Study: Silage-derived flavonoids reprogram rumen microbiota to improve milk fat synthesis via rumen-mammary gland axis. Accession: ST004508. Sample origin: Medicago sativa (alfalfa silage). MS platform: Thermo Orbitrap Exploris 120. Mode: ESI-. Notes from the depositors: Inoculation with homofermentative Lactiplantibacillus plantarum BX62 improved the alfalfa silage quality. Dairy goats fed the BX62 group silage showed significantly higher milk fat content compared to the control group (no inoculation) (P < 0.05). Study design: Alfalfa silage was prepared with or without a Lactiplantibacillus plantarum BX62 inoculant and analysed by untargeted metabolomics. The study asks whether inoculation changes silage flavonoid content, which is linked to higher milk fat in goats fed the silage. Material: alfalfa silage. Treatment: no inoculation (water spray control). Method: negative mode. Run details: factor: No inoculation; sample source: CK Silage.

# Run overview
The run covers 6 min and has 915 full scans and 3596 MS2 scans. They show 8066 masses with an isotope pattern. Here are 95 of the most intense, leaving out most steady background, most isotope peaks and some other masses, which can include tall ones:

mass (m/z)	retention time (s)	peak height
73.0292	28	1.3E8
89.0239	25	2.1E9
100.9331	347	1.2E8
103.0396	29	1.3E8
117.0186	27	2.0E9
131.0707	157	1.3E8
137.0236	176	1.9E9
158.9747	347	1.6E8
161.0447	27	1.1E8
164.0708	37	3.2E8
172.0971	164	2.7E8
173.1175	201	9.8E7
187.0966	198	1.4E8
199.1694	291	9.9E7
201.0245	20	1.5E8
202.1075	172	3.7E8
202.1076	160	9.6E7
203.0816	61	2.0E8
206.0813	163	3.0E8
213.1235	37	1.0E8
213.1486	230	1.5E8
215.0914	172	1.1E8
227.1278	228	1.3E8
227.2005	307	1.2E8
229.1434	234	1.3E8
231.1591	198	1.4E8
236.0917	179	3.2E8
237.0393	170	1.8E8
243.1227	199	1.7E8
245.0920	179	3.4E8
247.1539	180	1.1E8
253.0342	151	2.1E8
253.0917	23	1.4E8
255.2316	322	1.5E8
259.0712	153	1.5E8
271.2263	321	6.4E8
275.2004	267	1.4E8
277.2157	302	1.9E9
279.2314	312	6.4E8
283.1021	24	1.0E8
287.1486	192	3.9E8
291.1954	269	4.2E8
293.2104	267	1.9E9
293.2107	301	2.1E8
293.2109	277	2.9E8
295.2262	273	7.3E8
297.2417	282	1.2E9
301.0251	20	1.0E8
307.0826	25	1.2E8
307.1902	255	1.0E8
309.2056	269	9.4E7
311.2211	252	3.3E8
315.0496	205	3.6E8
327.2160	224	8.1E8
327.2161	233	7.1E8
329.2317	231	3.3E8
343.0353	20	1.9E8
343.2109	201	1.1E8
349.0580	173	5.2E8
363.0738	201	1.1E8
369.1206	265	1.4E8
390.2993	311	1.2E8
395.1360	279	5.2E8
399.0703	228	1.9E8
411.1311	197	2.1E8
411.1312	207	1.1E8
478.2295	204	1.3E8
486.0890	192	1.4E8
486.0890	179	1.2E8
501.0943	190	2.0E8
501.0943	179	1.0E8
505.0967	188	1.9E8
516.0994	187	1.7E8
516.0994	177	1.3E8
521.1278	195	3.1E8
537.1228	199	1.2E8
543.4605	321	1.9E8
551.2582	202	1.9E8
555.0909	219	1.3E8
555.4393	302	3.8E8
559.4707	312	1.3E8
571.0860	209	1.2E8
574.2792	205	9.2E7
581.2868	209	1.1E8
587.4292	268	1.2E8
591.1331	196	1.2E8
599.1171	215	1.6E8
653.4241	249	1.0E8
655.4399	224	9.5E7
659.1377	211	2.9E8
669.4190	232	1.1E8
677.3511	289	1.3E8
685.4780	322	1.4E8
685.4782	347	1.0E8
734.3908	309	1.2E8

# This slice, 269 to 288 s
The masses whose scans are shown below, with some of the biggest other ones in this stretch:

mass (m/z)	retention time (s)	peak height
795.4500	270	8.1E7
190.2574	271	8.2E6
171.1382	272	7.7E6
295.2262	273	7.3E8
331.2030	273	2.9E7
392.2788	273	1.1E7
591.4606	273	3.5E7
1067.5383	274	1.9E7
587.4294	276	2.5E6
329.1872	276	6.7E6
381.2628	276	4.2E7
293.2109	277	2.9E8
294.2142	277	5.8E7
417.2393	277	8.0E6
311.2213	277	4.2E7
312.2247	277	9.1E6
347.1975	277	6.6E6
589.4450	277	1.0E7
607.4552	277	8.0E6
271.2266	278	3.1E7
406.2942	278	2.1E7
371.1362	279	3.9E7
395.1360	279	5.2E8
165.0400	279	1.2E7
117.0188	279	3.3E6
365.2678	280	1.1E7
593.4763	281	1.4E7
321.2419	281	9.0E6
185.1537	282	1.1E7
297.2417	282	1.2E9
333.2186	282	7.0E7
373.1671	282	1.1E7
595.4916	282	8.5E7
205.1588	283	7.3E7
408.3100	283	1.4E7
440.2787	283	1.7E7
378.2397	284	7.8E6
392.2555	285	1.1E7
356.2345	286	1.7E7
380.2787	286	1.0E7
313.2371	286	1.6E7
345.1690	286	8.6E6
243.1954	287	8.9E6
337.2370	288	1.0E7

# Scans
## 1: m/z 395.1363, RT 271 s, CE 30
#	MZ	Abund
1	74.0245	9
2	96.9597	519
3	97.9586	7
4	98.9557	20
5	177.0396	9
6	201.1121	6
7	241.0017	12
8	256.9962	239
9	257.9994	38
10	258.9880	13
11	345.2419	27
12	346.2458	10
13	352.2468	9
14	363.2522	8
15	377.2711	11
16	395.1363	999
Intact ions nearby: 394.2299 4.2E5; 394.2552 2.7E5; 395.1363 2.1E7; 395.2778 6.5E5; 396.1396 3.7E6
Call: C16H27O9S-; most likely C16H28O9S as [M-H]-. No structure assigned. (p = 0.95).
Structure candidates for C16H28O9S [M-H]-, most likely first:
C=CC(C)(CCC=C(C)C)OC1OC(CO)C(O)C(OS(=O)(=O)O)C1O (in silico) (0.07)
C=CC(C)(CCC=C(C)C)OC1OC(COS(=O)(=O)O)C(O)C(O)C1O (in silico) (0.06)
C=CC(C)(CCC=C(C)C)OC1OC(CO)C(OS(=O)(=O)O)C(O)C1O (in silico) (0.04)
something else (0.83)
Fragment ions:
395.1363 C16H27O9S- (precursor)
256.9962 C6H9O9S-
96.9597 HO4S-

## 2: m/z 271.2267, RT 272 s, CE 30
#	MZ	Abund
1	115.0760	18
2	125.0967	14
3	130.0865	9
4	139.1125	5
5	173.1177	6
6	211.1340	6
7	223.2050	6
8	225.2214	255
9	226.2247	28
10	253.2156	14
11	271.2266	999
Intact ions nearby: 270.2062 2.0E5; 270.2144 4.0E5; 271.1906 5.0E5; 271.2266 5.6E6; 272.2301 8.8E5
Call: The ion is C16H31O3-. (p = 1.00).
Fragment ions:
271.2266 C16H31O3- (precursor)
253.2156 C16H29O2-
225.2214 C15H29O-
125.0967 C8H13O-
115.0760 C6H11O2-

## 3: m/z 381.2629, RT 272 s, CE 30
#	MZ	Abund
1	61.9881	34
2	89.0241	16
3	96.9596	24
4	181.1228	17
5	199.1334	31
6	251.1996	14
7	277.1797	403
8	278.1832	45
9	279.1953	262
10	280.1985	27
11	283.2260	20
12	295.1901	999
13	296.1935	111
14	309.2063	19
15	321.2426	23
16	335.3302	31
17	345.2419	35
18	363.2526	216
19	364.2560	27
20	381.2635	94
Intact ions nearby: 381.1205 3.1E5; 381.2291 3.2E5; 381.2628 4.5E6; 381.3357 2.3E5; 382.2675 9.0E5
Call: The ion is C22H37O5-. (p = 1.00). Likely class: Fatty Acyls.
Fragment ions:
381.2635 C22H37O5- (precursor)
363.2526 C22H35O4-
295.1901 C17H27O4-
279.1953 C17H27O3-
277.1797 C17H25O3-

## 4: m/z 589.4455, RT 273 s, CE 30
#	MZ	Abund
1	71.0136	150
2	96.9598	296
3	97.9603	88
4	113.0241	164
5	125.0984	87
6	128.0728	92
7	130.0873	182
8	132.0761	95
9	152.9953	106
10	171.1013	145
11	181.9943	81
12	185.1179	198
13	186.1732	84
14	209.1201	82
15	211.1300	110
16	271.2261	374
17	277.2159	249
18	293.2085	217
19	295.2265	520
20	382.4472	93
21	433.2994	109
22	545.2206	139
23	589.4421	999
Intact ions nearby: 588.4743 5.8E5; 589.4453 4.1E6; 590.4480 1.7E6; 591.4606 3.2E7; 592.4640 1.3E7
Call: Ion formula probably C36H61O6-. This scan alone may not settle the call.

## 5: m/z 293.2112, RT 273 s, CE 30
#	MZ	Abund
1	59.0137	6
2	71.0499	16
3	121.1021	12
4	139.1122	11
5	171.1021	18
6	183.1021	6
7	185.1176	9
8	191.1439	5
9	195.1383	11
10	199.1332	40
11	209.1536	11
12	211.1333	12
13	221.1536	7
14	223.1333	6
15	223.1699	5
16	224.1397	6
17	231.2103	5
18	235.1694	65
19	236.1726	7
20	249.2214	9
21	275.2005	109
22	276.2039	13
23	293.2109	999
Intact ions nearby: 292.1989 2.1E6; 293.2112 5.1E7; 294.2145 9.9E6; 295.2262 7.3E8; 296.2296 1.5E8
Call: The ion is C18H29O3-. (p = 1.00).
Fragment ions:
293.2109 C18H29O3- (precursor)
275.2005 C18H27O2-
249.2214 C17H29O-
235.1694 C15H23O2-
231.2103 C17H27-
223.1699 C14H23O2-
223.1333 C13H19O3-
221.1536 C14H21O2-
211.1333 C12H19O3-
209.1536 C13H21O2-
199.1332 C11H19O3-
195.1383 C12H19O2-
191.1439 C13H19O-
185.1176 C10H17O3-
183.1021 C10H15O3-
171.1021 C9H15O3-
139.1122 C9H15O-
121.1021 C9H13-
71.0499 C4H7O-
59.0137 C2H3O2-

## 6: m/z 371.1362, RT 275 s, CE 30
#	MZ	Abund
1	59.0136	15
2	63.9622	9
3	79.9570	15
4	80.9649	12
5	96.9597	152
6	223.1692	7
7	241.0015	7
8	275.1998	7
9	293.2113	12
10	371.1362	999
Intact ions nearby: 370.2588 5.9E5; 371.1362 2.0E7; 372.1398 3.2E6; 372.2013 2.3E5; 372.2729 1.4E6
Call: C14H27O9S-; most likely C14H28O9S as [M-H]-. No structure assigned. (p = 0.98).
Fragment ions:
371.1362 C14H27O9S- (precursor)
241.0015 C6H9O8S-
96.9597 HO4S-
80.9649 HO3S-
59.0136 C2H3O2-

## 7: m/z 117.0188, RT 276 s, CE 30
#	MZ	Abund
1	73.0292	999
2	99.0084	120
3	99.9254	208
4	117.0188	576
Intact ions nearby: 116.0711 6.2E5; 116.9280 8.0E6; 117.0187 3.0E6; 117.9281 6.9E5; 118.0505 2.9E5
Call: C4H5O4-; most likely C4H6O4 as [M-H]-. No structure assigned. (p = 0.99).
Structure candidates for C4H6O4 [M-H]-, most likely first:
Succinic acid, O=C(O)CCC(=O)O (0.38)
something else (0.62)
Fragment ions:
117.0188 C4H5O4- (precursor)
99.0084 C4H3O3-
73.0292 C3H5O2-

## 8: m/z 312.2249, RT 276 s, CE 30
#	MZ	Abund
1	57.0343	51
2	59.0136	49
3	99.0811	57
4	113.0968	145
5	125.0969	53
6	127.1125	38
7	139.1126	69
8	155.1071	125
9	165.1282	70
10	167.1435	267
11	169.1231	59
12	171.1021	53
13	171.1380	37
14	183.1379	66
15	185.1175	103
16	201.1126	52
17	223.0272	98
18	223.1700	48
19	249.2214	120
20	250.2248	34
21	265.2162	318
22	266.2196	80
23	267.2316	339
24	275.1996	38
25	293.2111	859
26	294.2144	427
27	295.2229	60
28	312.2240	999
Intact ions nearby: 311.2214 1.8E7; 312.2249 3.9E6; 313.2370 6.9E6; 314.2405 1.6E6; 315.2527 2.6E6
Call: The ion is C18H31O4-. The selected precursor is its M+1 isotope peak. (p = 0.96)

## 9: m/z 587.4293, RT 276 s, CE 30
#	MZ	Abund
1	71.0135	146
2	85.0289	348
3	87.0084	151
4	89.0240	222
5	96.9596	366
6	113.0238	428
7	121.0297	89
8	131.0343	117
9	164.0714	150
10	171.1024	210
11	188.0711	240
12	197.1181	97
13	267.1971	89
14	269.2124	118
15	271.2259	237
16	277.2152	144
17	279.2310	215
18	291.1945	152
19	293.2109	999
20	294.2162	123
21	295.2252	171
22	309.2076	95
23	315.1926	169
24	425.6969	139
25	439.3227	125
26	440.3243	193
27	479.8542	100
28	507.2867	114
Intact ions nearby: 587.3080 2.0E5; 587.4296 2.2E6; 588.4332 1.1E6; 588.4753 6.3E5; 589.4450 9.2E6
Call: Comes out with scan 5, and the two masses fit one molecule, C18H30O3, as [M-H]- there and [2M-H]- here. The ion is then C36H59O6-.
Fragment ions:
293.2109 C18H29O3-
291.1945 C18H27O3-
279.2310 C18H31O2-
277.2152 C18H29O2-
271.2259 C16H31O3-
197.1181 C11H17O3-
171.1024 C9H15O3-
131.0343 C5H7O4-
121.0297 C7H5O2-
113.0238 C5H5O3-
89.0240 C3H5O3-
87.0084 C3H3O3-
85.0289 C4H5O2-
71.0135 C3H3O2-

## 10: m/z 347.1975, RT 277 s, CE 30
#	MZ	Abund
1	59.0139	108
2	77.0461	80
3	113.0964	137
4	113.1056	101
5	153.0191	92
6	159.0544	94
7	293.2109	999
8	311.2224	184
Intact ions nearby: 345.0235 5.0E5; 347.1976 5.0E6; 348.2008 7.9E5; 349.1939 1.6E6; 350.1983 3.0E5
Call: C18H32ClO4-; most likely C18H32O4 as [M+Cl]-. No structure assigned. (p = 0.83).
Fragment ions:
311.2224 C18H31O4-
293.2109 C18H29O3-
113.0964 C7H13O-
59.0139 C2H3O2-

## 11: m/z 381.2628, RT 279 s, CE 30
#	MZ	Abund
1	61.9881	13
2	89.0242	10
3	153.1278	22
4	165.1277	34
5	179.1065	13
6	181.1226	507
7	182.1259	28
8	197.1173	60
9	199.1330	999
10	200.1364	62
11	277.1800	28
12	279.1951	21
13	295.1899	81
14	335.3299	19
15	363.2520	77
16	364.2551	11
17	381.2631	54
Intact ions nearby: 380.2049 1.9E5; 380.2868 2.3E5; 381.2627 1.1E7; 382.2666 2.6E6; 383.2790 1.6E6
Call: The ion is C22H37O5-. (p = 1.00).
Fragment ions:
381.2631 C22H37O5- (precursor)
363.2520 C22H35O4-
295.1899 C17H27O4-
199.1330 C11H19O3-
197.1173 C11H17O3-
181.1226 C11H17O2-

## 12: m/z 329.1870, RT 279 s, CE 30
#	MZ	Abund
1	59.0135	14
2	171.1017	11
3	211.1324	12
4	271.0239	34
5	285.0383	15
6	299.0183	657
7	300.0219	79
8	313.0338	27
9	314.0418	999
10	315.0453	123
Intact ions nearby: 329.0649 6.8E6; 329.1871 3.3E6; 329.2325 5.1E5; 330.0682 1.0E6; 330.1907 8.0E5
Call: Comes out with scan 5, and the two masses fit one molecule, C18H30O3, as [M-H]- there and [M+Cl]- here. So this ion is probably C18H30ClO3-.

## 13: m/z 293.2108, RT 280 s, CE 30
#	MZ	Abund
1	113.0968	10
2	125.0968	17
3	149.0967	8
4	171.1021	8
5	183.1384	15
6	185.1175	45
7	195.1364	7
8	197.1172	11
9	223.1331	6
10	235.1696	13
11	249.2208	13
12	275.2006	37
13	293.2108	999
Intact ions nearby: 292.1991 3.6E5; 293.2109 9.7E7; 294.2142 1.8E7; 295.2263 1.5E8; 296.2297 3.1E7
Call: The ion is C18H29O3-. This scan alone may not settle the call. (p = 0.98).
Fragment ions:
293.2108 C18H29O3- (precursor)
275.2006 C18H27O2-
249.2208 C17H29O-
235.1696 C15H23O2-
223.1331 C13H19O3-
197.1172 C11H17O3-
185.1175 C10H17O3-
183.1384 C11H19O2-
171.1021 C9H15O3-
149.0967 C10H13O-
125.0968 C8H13O-
113.0968 C7H13O-

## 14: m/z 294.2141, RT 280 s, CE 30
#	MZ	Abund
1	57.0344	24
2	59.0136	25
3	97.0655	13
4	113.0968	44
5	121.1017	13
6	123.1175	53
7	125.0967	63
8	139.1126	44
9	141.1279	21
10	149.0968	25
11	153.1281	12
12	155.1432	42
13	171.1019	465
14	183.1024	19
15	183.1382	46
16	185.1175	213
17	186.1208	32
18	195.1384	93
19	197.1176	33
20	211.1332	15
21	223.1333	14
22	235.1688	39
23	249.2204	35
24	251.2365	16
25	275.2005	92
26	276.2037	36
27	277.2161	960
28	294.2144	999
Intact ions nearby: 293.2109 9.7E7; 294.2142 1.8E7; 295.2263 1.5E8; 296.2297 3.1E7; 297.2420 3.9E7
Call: The ion is C18H29O3-. The selected precursor is its M+1 isotope peak.

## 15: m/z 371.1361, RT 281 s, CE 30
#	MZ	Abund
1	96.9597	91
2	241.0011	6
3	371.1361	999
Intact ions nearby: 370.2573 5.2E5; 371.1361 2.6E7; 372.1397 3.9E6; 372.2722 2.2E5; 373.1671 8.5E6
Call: C14H27O9S-; most likely C14H28O9S as [M-H]-. No structure assigned. (p = 0.99).
Fragment ions:
371.1361 C14H27O9S- (precursor)
241.0011 C6H9O8S-
96.9597 HO4S-

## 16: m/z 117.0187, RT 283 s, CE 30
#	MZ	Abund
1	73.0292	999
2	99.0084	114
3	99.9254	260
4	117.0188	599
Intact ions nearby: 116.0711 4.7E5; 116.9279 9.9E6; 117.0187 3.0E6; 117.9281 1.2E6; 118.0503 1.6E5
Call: C4H5O4-; most likely C4H6O4 as [M-H]-. No structure assigned. (p = 0.99).
Structure candidates for C4H6O4 [M-H]-, most likely first:
Succinic acid, O=C(O)CCC(=O)O (0.38)
something else (0.62)
Fragment ions:
117.0188 C4H5O4- (precursor)
99.0084 C4H3O3-
73.0292 C3H5O2-

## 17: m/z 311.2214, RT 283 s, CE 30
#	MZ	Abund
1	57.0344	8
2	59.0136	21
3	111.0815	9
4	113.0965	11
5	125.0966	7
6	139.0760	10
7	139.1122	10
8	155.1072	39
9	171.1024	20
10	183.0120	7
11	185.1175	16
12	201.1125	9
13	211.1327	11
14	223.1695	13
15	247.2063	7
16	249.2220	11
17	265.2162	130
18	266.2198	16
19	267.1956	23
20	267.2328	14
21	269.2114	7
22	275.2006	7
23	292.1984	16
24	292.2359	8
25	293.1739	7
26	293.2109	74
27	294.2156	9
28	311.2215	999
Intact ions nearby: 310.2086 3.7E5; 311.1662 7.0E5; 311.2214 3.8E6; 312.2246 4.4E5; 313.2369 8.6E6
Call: Elutes with scan 10, and together they fit one molecule, C18H32O4, as [M+Cl]- there and [M-H]- here. That would make the ion C18H31O4-.
Fragment ions:
311.2215 C18H31O4- (precursor)
293.2109 C18H29O3-
275.2006 C18H27O2-
269.2114 C16H29O3-
267.2328 C17H31O2-
267.1956 C16H27O3-
265.2162 C17H29O2-
249.2220 C17H29O-
247.2063 C17H27O-
223.1695 C14H23O2-
211.1327 C12H19O3-
201.1125 C10H17O4-
185.1175 C10H17O3-
171.1024 C9H15O3-
155.1072 C9H15O2-
139.1122 C9H15O-
139.0760 C8H11O2-
125.0966 C8H13O-
113.0965 C7H13O-
111.0815 C7H11O-
59.0136 C2H3O2-
57.0344 C3H5O-

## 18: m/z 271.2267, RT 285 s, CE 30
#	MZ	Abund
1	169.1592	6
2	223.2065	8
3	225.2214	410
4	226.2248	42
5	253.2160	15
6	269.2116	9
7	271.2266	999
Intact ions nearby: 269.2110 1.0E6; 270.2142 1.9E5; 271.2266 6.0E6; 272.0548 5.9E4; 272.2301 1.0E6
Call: The ion is C16H31O3-. (p = 1.00).
Fragment ions:
271.2266 C16H31O3- (precursor)
225.2214 C15H29O-

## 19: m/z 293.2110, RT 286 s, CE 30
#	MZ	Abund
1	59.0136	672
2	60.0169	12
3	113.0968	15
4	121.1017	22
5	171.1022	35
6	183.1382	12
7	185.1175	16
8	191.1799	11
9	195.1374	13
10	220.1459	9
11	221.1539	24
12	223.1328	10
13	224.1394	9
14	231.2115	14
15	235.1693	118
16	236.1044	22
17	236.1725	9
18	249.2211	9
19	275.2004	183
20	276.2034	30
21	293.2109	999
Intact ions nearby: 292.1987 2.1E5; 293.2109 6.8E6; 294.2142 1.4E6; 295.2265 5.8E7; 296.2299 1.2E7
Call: The ion is C18H29O3-. (p = 1.00).
Fragment ions:
293.2109 C18H29O3- (precursor)
275.2004 C18H27O2-
235.1693 C15H23O2-
171.1022 C9H15O3-
59.0136 C2H3O2-

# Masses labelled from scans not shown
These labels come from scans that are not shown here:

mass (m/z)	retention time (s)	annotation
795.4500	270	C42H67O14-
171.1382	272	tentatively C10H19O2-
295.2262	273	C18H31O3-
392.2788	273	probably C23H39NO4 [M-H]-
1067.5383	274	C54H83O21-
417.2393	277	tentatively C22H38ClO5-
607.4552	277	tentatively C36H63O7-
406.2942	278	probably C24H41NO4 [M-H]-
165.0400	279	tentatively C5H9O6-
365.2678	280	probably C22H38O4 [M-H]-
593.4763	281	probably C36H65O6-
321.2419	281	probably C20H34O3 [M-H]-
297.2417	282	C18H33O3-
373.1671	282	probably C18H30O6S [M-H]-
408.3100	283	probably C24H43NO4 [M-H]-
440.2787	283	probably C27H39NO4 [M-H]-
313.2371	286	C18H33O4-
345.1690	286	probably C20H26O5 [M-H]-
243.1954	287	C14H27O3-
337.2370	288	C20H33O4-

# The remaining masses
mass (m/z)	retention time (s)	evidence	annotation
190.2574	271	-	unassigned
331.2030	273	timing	probably [M+Cl]- of the molecule that gives 295.2262 (C18H32O3)
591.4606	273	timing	probably [2M-H]- of the molecule that gives 295.2262 (C18H32O3)
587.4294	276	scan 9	tentatively C36H59O6-
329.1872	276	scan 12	tentatively C18H30ClO3- (the spectrum may be mixed)
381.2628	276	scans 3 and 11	C22H37O5-
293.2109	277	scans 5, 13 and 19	C18H29O3-
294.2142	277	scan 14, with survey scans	probably an isotope peak of 293.2109
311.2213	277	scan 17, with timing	probably [M-H]- of the molecule that gives 347.1975 (C18H32O4)
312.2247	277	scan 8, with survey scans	probably an isotope peak of 311.2213
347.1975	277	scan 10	probably C18H32O4 [M+Cl]-
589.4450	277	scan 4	tentatively C36H61O6-
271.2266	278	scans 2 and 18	C16H31O3-
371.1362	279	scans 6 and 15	probably C14H28O9S [M-H]-
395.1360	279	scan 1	probably C16H28O9S [M-H]-
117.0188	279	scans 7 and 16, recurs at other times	probably C4H6O4 [M-H]- (perhaps background, or a peak's tail)
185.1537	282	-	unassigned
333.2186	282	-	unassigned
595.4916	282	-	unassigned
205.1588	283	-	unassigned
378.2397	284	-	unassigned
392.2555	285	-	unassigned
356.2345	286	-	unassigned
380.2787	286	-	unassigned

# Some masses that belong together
- At 273 s, 3 masses probably come from one molecule, C18H32O3: 295.2262 [M-H]-, 331.2030 [M+Cl]- and 591.4606 [2M-H]-.
- At 277 s, 2 masses probably come from one molecule, C18H32O4: 347.1975 [M+Cl]- and 311.2213 [M-H]-.